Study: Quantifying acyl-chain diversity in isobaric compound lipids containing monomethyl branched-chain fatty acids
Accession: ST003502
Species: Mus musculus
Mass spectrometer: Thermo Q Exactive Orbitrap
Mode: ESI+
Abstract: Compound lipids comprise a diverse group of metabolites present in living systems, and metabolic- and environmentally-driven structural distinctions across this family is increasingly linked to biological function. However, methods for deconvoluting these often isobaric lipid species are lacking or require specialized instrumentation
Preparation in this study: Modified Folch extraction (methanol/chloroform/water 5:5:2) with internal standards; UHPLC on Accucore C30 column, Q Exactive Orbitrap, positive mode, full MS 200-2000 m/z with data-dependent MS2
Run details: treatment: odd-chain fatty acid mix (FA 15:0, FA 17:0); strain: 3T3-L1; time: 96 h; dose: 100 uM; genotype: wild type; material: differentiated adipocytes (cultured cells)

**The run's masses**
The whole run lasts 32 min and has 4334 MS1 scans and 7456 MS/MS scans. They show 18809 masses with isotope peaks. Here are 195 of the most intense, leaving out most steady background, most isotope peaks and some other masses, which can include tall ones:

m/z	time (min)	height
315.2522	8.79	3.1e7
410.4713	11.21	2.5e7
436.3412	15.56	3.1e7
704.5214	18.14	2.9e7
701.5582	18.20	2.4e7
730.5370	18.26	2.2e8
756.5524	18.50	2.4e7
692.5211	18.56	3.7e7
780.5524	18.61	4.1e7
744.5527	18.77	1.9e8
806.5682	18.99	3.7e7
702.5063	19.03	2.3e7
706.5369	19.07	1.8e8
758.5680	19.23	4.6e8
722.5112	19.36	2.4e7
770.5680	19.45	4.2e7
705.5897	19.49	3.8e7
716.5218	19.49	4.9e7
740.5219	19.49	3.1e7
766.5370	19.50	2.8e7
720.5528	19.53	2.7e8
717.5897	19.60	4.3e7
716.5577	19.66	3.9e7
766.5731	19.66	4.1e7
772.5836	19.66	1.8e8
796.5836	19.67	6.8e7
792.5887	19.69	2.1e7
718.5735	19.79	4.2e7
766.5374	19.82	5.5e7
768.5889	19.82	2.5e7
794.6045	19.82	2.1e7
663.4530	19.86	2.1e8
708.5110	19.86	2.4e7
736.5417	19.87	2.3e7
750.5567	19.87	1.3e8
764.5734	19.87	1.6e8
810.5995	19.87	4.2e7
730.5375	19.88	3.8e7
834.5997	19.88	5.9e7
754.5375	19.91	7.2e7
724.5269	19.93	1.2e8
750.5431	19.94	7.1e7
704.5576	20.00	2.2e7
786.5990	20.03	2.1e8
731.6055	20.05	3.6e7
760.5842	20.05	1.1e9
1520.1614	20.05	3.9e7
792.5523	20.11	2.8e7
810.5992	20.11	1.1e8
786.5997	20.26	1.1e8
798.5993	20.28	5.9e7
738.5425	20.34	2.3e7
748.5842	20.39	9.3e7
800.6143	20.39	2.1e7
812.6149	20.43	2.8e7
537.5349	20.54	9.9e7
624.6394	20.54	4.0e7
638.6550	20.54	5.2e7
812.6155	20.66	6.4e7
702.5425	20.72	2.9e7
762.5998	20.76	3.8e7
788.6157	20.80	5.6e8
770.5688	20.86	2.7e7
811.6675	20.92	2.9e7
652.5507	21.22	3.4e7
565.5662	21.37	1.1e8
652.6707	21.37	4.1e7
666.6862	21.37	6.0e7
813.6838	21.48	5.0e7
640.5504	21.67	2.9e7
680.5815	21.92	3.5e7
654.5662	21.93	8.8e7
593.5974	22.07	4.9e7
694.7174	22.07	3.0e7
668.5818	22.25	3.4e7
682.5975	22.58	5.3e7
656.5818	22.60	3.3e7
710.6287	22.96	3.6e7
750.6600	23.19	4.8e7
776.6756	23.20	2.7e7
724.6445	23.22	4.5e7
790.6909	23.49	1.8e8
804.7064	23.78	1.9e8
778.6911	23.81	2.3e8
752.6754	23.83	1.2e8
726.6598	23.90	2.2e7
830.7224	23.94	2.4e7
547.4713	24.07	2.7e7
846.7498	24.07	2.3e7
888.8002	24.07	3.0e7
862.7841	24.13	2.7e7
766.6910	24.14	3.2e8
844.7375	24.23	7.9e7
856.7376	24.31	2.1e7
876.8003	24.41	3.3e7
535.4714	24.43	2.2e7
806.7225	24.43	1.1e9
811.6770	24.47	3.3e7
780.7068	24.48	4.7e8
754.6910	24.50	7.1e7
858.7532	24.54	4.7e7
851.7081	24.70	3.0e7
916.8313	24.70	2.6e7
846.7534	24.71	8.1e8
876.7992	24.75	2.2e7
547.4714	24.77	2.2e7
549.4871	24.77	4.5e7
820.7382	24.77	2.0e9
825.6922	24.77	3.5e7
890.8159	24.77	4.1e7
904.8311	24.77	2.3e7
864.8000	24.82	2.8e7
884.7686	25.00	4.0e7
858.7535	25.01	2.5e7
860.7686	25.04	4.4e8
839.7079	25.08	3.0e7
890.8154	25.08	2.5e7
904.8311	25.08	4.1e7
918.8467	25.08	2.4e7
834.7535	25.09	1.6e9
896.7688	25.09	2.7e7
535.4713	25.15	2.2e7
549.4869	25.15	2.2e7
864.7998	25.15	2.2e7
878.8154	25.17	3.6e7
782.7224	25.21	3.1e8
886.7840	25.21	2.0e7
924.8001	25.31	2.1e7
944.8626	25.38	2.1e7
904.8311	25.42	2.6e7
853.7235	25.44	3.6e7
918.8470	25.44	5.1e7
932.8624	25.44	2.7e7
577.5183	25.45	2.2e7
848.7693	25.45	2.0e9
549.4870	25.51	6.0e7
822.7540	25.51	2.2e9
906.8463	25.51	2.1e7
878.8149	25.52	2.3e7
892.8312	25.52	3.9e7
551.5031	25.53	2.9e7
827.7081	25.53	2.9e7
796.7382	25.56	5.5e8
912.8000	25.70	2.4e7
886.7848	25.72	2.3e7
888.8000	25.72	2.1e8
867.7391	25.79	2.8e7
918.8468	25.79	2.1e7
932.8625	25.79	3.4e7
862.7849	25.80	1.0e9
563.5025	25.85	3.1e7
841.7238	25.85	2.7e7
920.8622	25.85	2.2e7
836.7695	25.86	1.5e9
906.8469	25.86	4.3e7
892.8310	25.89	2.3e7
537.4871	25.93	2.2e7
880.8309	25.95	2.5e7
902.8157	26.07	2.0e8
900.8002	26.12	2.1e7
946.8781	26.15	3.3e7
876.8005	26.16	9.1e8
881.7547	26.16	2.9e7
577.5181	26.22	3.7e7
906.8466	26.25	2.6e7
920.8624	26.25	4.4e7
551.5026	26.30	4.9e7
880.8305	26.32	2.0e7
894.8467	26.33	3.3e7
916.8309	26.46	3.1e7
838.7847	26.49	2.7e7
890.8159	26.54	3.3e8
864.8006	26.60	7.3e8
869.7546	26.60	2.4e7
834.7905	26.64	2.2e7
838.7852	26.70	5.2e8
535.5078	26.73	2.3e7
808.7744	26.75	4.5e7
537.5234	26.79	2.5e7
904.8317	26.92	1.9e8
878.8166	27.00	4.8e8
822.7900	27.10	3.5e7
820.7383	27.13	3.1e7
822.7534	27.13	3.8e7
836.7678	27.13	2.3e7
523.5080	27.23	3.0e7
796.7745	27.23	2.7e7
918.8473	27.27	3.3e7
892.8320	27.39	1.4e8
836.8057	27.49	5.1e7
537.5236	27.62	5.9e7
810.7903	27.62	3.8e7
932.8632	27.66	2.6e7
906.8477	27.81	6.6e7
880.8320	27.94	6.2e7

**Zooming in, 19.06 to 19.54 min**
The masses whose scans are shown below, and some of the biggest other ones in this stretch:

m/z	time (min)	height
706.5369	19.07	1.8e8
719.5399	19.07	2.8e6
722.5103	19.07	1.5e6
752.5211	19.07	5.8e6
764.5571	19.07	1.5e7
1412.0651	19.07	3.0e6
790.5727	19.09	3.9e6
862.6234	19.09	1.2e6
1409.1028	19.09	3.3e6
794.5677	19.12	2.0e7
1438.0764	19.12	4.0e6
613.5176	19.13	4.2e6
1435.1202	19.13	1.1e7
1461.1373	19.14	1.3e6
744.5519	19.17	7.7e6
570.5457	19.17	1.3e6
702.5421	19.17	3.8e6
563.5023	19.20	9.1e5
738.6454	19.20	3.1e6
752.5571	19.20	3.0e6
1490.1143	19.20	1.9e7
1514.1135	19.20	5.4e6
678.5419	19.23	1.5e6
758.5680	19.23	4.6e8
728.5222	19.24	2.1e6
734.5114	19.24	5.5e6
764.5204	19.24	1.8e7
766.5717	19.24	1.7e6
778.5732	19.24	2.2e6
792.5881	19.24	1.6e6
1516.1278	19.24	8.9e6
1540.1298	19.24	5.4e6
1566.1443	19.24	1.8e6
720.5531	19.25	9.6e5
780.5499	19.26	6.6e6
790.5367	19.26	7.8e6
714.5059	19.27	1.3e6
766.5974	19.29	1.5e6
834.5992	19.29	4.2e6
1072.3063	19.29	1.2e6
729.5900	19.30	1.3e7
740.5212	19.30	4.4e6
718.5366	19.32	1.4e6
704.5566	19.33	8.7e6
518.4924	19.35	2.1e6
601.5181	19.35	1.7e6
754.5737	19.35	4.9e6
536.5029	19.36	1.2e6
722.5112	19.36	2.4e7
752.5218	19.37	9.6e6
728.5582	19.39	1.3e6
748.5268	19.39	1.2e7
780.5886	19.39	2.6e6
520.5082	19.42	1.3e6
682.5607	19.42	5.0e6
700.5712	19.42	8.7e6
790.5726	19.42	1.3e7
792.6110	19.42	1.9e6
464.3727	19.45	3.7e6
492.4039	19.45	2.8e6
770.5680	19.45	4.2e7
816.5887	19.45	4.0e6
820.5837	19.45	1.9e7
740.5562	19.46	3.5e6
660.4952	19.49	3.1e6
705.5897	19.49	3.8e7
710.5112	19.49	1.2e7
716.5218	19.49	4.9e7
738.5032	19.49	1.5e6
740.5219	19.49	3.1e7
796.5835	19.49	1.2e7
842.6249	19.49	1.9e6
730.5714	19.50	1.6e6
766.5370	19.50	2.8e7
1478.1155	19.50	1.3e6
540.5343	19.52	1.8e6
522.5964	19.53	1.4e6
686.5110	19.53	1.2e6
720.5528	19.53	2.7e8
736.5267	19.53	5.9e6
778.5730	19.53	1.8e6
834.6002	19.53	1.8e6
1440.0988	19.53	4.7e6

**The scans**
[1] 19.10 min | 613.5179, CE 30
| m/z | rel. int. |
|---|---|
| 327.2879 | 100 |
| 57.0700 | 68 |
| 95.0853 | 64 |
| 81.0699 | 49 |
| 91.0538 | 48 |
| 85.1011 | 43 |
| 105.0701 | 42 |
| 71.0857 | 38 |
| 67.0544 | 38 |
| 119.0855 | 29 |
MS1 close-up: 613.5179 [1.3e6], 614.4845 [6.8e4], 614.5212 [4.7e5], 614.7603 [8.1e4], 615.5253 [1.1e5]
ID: The ion is C40H69O4+. (p = 1.00). Class: Glycerolipids.
Peaks: 57.0700: C4H9+ | 67.0544: C5H7+ | 71.0857: C5H11+ | 81.0699: C6H9+ | 85.1011: C6H13+ | 91.0538: C7H7+ | 95.0853: C7H11+ | 105.0701: C8H9+ | 119.0855: C9H11+ | 327.2879: C20H39O3+

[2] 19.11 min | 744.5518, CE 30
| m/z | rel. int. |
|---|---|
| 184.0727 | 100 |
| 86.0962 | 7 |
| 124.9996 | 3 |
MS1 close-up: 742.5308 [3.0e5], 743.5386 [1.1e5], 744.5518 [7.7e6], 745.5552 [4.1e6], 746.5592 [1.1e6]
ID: Ion C41H79NO8P+, likely [M+H]+ of C41H78NO8P; structure open. (p = 1.00). Class: Glycerophospholipids.
Peaks: 86.0962: C5H12N+ | 184.0727: C5H15NO4P+

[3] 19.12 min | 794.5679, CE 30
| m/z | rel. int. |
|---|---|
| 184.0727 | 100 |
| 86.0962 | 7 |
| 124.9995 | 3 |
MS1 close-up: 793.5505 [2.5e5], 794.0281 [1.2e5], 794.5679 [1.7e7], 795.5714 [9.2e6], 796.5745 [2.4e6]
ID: Ion C45H81NO8P+, likely [M+H]+ of C45H80NO8P; structure open. (p = 1.00). Class: Glycerophospholipids.
Peaks: 86.0962: C5H12N+ | 184.0727: C5H15NO4P+

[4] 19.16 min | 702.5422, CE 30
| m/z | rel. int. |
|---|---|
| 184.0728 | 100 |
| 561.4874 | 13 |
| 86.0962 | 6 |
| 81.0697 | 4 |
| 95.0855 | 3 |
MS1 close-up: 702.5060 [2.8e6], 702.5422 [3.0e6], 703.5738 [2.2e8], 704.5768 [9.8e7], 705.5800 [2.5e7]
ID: The ion is C39H77NO7P+. (p = 0.99). Class: Glycerophospholipids.
Peaks: 86.0962: C5H12N+ | 184.0728: C5H15NO4P+ | 561.4874: C36H65O4+

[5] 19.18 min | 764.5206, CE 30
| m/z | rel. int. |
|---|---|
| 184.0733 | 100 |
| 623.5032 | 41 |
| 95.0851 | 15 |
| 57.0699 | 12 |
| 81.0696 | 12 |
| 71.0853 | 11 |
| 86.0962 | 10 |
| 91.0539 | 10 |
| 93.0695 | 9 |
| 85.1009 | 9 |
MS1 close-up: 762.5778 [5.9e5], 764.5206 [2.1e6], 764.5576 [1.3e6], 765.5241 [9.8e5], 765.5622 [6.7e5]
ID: The ion is C43H75NO8P+. (p = 1.00). Class: Glycerophospholipids.
Peaks: 57.0699: C4H9+ | 71.0853: C5H11+ | 81.0696: C6H9+ | 85.1009: C6H13+ | 86.0962: C5H12N+ | 91.0539: C7H7+ | 93.0695: C7H9+ | 95.0851: C7H11+ | 184.0733: C5H15NO4P+ | 623.5032: C41H67O4+ (C2H8NO4P lost)

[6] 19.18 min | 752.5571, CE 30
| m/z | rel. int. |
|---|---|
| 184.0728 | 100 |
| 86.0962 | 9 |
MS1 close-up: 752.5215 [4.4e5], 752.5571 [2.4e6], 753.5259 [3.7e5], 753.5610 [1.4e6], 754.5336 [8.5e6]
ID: The ion is C43H79NO7P+. (p = 0.99).
Peaks: 86.0962: C5H12N+ | 184.0728: C5H15NO4P+

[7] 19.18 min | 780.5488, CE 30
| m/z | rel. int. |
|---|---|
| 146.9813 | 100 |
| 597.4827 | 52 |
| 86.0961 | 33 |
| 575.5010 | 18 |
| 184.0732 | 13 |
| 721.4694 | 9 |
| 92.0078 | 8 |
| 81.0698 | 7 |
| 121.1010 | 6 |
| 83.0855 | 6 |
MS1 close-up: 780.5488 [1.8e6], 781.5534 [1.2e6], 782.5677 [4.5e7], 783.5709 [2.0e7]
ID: Ion C42H80NNaO8P+, likely [M+Na]+ of C42H80NO8P; structure open. (p = 0.97).
Peaks: 81.0698: C6H9+ | 83.0855: C6H11+ | 86.0961: C5H12N+ | 121.1010: C9H13+ | 146.9813: C2H5NaO4P+

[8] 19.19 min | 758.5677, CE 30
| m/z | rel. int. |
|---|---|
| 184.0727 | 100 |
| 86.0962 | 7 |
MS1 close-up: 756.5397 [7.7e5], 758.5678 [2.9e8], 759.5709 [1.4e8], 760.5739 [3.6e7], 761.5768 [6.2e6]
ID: Appears at about the same time as scan 7, and the two masses fit one molecule, C42H80NO8P, as [M+Na]+ there and [M+H]+ here. [M+H]+ of PC 34:2, C42H80NO8P. (p = 0.98).
Peaks: 86.0962: C5H12N+ | 184.0727: C5H15NO4P+

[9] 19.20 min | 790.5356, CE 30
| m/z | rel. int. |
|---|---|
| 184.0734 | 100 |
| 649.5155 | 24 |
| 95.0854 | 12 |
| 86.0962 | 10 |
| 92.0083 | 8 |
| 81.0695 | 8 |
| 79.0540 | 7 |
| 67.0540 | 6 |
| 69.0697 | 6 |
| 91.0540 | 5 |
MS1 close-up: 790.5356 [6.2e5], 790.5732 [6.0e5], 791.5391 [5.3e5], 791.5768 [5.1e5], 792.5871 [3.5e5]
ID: The ion is C45H77NO8P+. (p = 0.98).
Peaks: 67.0540: C5H7+ | 69.0697: C5H9+ | 79.0540: C6H7+ | 81.0695: C6H9+ | 86.0962: C5H12N+ | 91.0540: C7H7+ | 95.0854: C7H11+ | 184.0734: C5H15NO4P+

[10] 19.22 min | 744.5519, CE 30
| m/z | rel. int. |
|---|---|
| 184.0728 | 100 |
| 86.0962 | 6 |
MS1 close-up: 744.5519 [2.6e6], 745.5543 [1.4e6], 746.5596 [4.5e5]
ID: The ion is C41H79NO8P+. (p = 1.00).
Peaks: 86.0962: C5H12N+ | 184.0728: C5H15NO4P+

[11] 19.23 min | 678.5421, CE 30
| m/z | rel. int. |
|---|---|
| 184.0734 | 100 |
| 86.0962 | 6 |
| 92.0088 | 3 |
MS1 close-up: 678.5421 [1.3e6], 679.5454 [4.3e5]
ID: Level 3: PC O-29:0 | C37H76NO7P | [M+H]+.
Peaks: 86.0962: C5H12N+ | 184.0734: C5H15NO4P+

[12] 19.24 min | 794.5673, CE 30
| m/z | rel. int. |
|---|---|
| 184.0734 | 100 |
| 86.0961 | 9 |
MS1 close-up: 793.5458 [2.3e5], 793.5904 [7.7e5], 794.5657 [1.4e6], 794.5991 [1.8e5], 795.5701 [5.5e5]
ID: The ion is C45H81NO8P+. (p = 1.00). Class: Glycerophospholipids.
Peaks: 86.0961: C5H12N+ | 184.0734: C5H15NO4P+

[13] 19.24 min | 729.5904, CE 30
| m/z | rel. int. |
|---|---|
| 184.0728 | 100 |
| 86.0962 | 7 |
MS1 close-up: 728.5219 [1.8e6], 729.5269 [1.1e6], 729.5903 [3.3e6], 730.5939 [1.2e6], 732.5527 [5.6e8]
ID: [M+H]+ of SM 36:2;O2, C41H81N2O6P (rule-based lipid annotation).
Peaks: 86.0962: C5H12N+ | 184.0728: C5H15NO4P+

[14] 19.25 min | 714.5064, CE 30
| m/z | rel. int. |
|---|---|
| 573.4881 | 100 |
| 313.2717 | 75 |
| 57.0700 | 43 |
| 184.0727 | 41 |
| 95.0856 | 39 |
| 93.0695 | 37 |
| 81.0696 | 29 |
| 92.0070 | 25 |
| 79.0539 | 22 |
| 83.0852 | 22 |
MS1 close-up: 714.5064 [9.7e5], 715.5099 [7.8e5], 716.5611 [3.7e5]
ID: The ion is C39H73NO8P+. (p = 0.99).
Peaks: 57.0700: C4H9+ | 79.0539: C6H7+ | 81.0696: C6H9+ | 83.0852: C6H11+ | 93.0695: C7H9+ | 95.0856: C7H11+ | 184.0727: C5H15NO4P+ | 573.4881: C37H65O4+ (C2H8NO4P lost)

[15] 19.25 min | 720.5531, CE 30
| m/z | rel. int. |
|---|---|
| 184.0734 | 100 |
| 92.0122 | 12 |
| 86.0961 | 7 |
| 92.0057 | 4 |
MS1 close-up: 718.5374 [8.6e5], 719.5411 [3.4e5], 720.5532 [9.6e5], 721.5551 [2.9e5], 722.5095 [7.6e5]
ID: Level 3: PC 31:0 | C39H78NO8P | [M+H]+.
Peaks: 86.0961: C5H12N+ | 184.0734: C5H15NO4P+

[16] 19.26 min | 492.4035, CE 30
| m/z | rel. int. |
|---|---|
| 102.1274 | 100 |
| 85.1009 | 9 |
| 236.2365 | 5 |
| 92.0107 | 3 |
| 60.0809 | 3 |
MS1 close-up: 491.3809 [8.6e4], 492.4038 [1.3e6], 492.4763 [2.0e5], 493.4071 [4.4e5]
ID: Best ion formula, uncertain: C30H54NO4+. (p = 0.81).
Peaks: 85.1009: C6H13+ | 236.2365: C16H30N+

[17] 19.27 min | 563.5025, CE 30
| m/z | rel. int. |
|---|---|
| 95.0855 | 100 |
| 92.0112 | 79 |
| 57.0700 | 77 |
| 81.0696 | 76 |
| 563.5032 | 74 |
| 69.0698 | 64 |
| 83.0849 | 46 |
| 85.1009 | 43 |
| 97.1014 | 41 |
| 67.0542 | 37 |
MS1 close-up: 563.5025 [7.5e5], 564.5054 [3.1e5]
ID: Ion C36H67O4+, likely [M+H-H2O]+ of C36H68O5; structure open. (p = 0.93).
Peaks: 57.0700: C4H9+ | 67.0542: C5H7+ | 69.0698: C5H9+ | 81.0696: C6H9+ | 83.0849: C6H11+ | 85.1009: C6H13+ | 95.0855: C7H11+ | 97.1014: C7H13+ | 563.5032: C36H67O4+ precursor

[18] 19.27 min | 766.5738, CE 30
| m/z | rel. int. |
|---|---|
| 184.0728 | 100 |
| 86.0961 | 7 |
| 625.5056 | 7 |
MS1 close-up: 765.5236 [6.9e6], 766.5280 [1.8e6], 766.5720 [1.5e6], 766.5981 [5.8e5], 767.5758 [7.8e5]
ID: The ion is C44H81NO7P+. (p = 0.99). Class: Glycerophospholipids.
Peaks: 86.0961: C5H12N+ | 184.0728: C5H15NO4P+

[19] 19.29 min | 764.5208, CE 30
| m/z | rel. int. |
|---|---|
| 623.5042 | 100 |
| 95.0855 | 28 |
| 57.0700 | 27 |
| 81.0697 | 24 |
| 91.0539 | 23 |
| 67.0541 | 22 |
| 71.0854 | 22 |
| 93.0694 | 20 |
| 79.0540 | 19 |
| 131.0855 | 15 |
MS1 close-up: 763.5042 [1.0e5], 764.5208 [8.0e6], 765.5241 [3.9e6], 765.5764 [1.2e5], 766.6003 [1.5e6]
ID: The ion is C43H75NO8P+. (p = 1.00).
Peaks: 57.0700: C4H9+ | 67.0541: C5H7+ | 71.0854: C5H11+ | 79.0540: C6H7+ | 81.0697: C6H9+ | 91.0539: C7H7+ | 93.0694: C7H9+ | 95.0855: C7H11+ | 131.0855: C10H11+ | 623.5042: C37H70NO4P+•

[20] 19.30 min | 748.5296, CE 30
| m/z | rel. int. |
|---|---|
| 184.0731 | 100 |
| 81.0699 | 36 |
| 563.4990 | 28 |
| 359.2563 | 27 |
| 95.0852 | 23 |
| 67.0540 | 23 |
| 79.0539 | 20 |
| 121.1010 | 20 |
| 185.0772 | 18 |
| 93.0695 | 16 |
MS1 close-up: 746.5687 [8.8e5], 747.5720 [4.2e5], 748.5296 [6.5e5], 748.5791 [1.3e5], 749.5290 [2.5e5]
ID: The ion is C43H75NO7P+. (p = 1.00).
Peaks: 67.0540: C5H7+ | 79.0539: C6H7+ | 81.0699: C6H9+ | 93.0695: C7H9+ | 95.0852: C7H11+ | 121.1010: C9H13+ | 184.0731: C5H15NO4P+ | 359.2563: C23H35O3+

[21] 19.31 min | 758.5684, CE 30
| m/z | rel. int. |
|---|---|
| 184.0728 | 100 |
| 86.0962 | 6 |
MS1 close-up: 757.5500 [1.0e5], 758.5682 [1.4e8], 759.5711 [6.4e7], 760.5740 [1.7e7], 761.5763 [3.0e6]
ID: Elutes with scan 7, and together they fit one molecule, C42H80NO8P, as [M+Na]+ there and [M+H]+ here. Fragments are those of a phosphatidylcholine. Mass fits PC 34:2, C42H80NO8P, as [M+H]+.
Peaks: 86.0962: C5H12N+ | 184.0728: C5H15NO4P+

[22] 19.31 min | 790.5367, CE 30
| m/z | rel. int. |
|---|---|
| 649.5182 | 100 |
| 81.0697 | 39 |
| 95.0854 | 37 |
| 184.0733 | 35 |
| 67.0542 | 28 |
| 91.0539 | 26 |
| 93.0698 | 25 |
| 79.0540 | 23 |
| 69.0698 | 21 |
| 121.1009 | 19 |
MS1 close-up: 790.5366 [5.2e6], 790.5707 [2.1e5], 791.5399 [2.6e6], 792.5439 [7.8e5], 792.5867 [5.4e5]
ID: The ion is C45H77NO8P+. (p = 1.00).
Peaks: 67.0542: C5H7+ | 69.0698: C5H9+ | 79.0540: C6H7+ | 81.0697: C6H9+ | 91.0539: C7H7+ | 93.0698: C7H9+ | 95.0854: C7H11+ | 121.1009: C9H13+ | 184.0733: C5H15NO4P+ | 649.5182: C43H69O4+ (C2H8NO4P lost)

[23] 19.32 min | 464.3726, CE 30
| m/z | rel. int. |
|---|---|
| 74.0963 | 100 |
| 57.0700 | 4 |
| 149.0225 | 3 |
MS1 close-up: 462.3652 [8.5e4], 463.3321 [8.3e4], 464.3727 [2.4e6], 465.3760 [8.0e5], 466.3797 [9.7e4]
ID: Best ion formula, uncertain: C28H50NO4+. (p = 0.78).
Peaks: 57.0700: C4H9+ | 74.0963: C4H12N+

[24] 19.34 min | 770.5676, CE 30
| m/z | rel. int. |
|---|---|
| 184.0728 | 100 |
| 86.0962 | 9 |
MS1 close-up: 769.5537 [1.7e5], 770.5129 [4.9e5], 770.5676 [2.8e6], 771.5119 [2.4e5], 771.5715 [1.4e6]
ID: The ion is C43H81NO8P+. (p = 1.00).
Peaks: 86.0962: C5H12N+ | 184.0728: C5H15NO4P+

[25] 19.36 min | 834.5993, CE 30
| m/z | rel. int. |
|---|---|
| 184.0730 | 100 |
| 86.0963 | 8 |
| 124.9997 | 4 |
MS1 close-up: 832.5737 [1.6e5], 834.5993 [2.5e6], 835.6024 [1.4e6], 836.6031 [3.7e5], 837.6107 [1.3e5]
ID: Fragments are those of a phosphatidylcholine. Mass fits PC 40:6, C48H84NO8P, as [M+H]+. Sum composition; the individual chains are not resolved.
Peaks: 86.0963: C5H12N+ | 184.0730: C5H15NO4P+

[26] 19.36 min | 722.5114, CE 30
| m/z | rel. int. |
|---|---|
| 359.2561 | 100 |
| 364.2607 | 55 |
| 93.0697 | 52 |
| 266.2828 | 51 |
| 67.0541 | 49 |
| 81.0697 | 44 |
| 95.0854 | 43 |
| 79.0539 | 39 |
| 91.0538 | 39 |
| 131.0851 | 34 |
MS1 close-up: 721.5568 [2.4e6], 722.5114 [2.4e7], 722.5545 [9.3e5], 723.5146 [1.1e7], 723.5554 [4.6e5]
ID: The ion is C41H73NO7P+. (p = 1.00).
Peaks: 67.0541: C5H7+ | 79.0539: C6H7+ | 81.0697: C6H9+ | 91.0538: C7H7+ | 93.0697: C7H9+ | 95.0854: C7H11+ | 131.0851: C10H11+ | 266.2828: C18H36N+ | 359.2561: C23H35O3+ | 364.2607: C18H39NO4P+

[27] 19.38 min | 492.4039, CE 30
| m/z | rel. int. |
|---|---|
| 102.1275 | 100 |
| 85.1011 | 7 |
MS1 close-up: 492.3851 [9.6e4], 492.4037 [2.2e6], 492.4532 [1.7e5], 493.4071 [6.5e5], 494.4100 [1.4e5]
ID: Best ion formula, uncertain: C30H54NO4+. (p = 0.81).
Peaks: 85.1011: C6H13+

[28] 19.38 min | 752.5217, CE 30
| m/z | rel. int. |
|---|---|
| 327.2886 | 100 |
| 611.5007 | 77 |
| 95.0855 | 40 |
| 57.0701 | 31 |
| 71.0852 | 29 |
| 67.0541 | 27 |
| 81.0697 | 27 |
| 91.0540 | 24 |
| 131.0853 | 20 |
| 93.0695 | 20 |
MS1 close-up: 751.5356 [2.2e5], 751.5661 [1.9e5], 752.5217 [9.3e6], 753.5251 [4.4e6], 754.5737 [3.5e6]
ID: Best ion formula, uncertain: C42H75NO8P+. (p = 0.89). Class: Glycerophospholipids.
Peaks: 57.0701: C4H9+ | 67.0541: C5H7+ | 71.0852: C5H11+ | 81.0697: C6H9+ | 91.0540: C7H7+ | 93.0695: C7H9+ | 95.0855: C7H11+ | 131.0853: C10H11+ | 327.2886: C20H39O3+ | 611.5007: C40H67O4+ (C2H8NO4P lost)

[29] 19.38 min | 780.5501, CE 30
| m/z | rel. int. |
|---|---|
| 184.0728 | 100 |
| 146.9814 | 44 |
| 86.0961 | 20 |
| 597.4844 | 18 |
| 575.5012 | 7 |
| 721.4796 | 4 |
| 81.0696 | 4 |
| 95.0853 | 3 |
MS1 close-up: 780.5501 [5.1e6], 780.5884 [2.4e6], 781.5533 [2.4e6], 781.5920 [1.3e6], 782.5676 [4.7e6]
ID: Comes out with scan 8, and together they fit one molecule, C42H80NO8P, as [M+H]+ there and [M+Na]+ here. So this ion is probably C42H80NNaO8P+.
Peaks: 86.0961: C5H12N+ | 146.9814: C2H5NaO4P+

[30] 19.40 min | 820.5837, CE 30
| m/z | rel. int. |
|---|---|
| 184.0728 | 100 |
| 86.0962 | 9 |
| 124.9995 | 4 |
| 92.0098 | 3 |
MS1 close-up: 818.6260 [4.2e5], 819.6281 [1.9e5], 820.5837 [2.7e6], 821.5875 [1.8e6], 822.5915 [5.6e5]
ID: The ion is C47H83NO8P+. (p = 0.99).
Peaks: 86.0962: C5H12N+ | 184.0728: C5H15NO4P+

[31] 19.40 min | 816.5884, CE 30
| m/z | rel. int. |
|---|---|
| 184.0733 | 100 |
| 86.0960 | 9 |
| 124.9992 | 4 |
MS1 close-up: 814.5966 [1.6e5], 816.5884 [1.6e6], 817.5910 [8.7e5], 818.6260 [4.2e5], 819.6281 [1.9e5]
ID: ether phosphatidylcholine; PC O-40:8; C48H82NO7P; [M+H]+.
Peaks: 86.0960: C5H12N+ | 184.0733: C5H15NO4P+

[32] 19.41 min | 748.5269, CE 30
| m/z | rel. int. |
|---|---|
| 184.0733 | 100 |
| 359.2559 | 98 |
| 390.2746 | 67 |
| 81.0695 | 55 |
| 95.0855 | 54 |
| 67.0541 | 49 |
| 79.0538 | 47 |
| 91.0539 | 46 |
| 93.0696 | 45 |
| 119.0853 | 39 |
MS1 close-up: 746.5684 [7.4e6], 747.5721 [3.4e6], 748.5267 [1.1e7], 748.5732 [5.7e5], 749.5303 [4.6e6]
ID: The ion is C43H75NO7P+. (p = 1.00). Class: Glycerophospholipids.
Peaks: 67.0541: C5H7+ | 79.0538: C6H7+ | 81.0695: C6H9+ | 91.0539: C7H7+ | 93.0696: C7H9+ | 95.0855: C7H11+ | 119.0853: C9H11+ | 184.0733: C5H15NO4P+ | 359.2559: C23H35O3+ | 390.2746: C20H41NO4P+

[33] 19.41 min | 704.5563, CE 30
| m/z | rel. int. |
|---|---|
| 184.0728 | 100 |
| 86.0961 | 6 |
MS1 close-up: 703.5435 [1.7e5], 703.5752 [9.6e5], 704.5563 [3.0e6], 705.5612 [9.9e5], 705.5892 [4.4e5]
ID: Lipid: PC O-31:1 (C39H78NO7P, [M+H]+).
Peaks: 86.0961: C5H12N+ | 184.0728: C5H15NO4P+

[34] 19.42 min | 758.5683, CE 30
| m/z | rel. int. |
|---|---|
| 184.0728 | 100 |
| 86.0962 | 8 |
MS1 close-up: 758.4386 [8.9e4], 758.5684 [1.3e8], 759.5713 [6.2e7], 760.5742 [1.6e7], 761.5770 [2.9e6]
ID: This mass peaks at the same time as that of scan 7, and the two masses fit one molecule, C42H80NO8P, as [M+Na]+ there and [M+H]+ here. [M+H]+ of PC 34:2, C42H80NO8P. (p = 0.97).
Peaks: 86.0962: C5H12N+ | 184.0728: C5H15NO4P+

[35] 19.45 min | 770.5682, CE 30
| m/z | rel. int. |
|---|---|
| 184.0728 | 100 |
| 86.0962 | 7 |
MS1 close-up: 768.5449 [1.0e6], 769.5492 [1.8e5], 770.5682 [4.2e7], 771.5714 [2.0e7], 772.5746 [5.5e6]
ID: The ion is C43H81NO8P+. (p = 1.00).
Peaks: 86.0962: C5H12N+ | 184.0728: C5H15NO4P+

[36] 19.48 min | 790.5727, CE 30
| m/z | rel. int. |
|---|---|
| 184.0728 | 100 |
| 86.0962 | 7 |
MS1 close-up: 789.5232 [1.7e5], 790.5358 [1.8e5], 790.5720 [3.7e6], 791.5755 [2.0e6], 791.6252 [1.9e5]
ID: [M+H]+ of PC O-38:7, C46H80NO7P. (p = 0.92).
Peaks: 86.0962: C5H12N+ | 184.0728: C5H15NO4P+

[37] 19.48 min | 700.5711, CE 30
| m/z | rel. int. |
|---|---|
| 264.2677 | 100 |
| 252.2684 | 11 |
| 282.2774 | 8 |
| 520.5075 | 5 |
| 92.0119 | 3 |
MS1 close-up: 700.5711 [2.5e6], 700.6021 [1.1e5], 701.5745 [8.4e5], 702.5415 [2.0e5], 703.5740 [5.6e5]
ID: HexCer 18:1;O2/16:0, C40H77NO8, [M+H]+; hexosylceramide by its class-specific fragments.
Peaks: 252.2684: C17H34N+ | 264.2677: C18H34N+ | 282.2774: C18H36NO+ | 520.5075: C34H66NO2+ (C6H12O6 lost)

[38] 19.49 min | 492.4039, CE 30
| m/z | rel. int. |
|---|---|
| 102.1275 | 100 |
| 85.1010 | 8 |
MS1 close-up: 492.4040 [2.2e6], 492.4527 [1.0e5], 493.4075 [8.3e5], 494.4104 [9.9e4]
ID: Best ion formula, uncertain: C30H54NO4+. (p = 0.81).
Peaks: 85.1010: C6H13+

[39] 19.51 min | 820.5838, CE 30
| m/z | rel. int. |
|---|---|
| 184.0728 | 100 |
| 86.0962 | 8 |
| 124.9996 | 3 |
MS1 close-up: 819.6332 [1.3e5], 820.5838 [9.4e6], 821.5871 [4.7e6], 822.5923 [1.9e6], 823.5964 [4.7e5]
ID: The ion is C47H83NO8P+. (p = 0.99).
Peaks: 86.0962: C5H12N+ | 184.0728: C5H15NO4P+

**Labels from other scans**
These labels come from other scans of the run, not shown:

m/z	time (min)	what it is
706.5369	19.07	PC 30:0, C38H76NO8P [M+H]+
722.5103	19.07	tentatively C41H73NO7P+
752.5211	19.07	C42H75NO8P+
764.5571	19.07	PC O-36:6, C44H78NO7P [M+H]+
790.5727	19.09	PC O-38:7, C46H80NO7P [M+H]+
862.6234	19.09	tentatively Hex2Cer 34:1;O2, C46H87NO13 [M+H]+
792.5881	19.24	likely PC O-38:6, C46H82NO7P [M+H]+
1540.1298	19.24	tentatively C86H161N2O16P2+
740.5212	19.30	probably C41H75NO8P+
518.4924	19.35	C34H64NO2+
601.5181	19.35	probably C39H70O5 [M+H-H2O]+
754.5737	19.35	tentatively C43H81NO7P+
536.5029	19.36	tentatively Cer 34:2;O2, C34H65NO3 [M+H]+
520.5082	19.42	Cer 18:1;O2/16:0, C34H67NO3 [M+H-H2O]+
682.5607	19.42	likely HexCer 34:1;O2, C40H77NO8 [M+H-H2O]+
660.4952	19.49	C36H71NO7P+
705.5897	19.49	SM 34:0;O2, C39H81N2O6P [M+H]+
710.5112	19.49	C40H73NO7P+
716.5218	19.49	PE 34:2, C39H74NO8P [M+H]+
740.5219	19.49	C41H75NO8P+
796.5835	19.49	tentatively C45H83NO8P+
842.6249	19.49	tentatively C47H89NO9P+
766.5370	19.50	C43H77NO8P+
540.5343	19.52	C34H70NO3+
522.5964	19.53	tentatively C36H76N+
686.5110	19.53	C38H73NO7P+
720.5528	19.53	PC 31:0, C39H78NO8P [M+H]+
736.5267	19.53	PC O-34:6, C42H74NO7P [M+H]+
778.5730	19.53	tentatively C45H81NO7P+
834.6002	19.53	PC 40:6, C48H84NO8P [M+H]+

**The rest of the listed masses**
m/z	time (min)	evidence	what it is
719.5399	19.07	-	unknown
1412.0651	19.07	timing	probably [2M+H]+ of the molecule that gives 706.5369 (PC 30:0)
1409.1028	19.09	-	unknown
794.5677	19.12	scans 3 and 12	probably C45H80NO8P [M+H]+
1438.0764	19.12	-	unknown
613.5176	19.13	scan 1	C40H69O4+
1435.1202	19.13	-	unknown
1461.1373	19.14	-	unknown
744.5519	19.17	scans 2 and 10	probably C41H78NO8P [M+H]+
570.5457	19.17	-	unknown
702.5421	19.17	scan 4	C39H77NO7P+
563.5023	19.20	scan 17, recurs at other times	probably C36H68O5 [M+H-H2O]+ (perhaps background, or a peak's tail)
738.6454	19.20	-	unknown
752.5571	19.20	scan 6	C43H79NO7P+
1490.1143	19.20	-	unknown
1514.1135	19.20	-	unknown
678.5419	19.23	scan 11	PC O-29:0, C37H76NO7P [M+H]+
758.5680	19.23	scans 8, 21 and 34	PC 34:2, C42H80NO8P [M+H]+
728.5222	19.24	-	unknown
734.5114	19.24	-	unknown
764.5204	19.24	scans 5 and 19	C43H75NO8P+
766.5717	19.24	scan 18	C44H81NO7P+
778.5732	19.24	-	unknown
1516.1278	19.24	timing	probably [2M+H]+ of the molecule that gives 758.5680 (PC 34:2)
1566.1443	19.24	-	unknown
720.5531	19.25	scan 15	PC 31:0, C39H78NO8P [M+H]+
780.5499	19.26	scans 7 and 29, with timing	probably [M+Na]+ of the molecule that gives 758.5680 (PC 34:2)
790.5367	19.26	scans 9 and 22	C45H77NO8P+
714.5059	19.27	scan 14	C39H73NO8P+
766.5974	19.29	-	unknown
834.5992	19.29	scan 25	PC 40:6, C48H84NO8P [M+H]+
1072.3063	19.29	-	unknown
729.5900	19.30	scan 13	SM 36:2;O2, C41H81N2O6P [M+H]+
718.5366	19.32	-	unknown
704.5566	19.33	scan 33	PC O-31:1, C39H78NO7P [M+H]+
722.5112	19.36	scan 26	C41H73NO7P+
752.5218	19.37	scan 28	tentatively C42H75NO8P+
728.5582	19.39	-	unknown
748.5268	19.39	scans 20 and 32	C43H75NO7P+
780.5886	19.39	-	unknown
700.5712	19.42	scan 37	HexCer 18:1;O2/16:0, C40H77NO8 [M+H]+
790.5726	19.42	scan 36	PC O-38:7, C46H80NO7P [M+H]+
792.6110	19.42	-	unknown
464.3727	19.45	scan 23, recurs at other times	tentatively C28H50NO4+ (perhaps background, or a peak's tail)
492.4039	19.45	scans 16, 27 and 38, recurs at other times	tentatively C30H54NO4+ (perhaps background, or a peak's tail)
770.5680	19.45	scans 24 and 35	C43H81NO8P+
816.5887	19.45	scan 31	PC O-40:8, C48H82NO7P [M+H]+
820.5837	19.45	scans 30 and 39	C47H83NO8P+
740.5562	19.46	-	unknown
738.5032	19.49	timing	probably [M+Na]+ of the molecule that gives 716.5218 (PE 34:2)
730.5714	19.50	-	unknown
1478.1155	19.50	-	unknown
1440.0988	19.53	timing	probably [2M+H]+ of the molecule that gives 720.5528 (PC 31:0)

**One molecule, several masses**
- At 19.07 min, 2 masses probably come from one molecule, PC 30:0 (C38H76NO8P): 706.5369 [M+H]+ and 1412.0651 [2M+H]+.
- At 19.23 min, 3 masses probably come from one molecule, PC 34:2 (C42H80NO8P): 758.5680 [M+H]+, 780.5499 [M+Na]+ and 1516.1278 [2M+H]+.
- At 19.49 min, 2 masses probably come from one molecule, PE 34:2 (C39H74NO8P): 716.5218 [M+H]+ and 738.5032 [M+Na]+.
- At 19.53 min, 2 masses probably come from one molecule, PC 31:0 (C39H78NO8P): 720.5528 [M+H]+ and 1440.0988 [2M+H]+.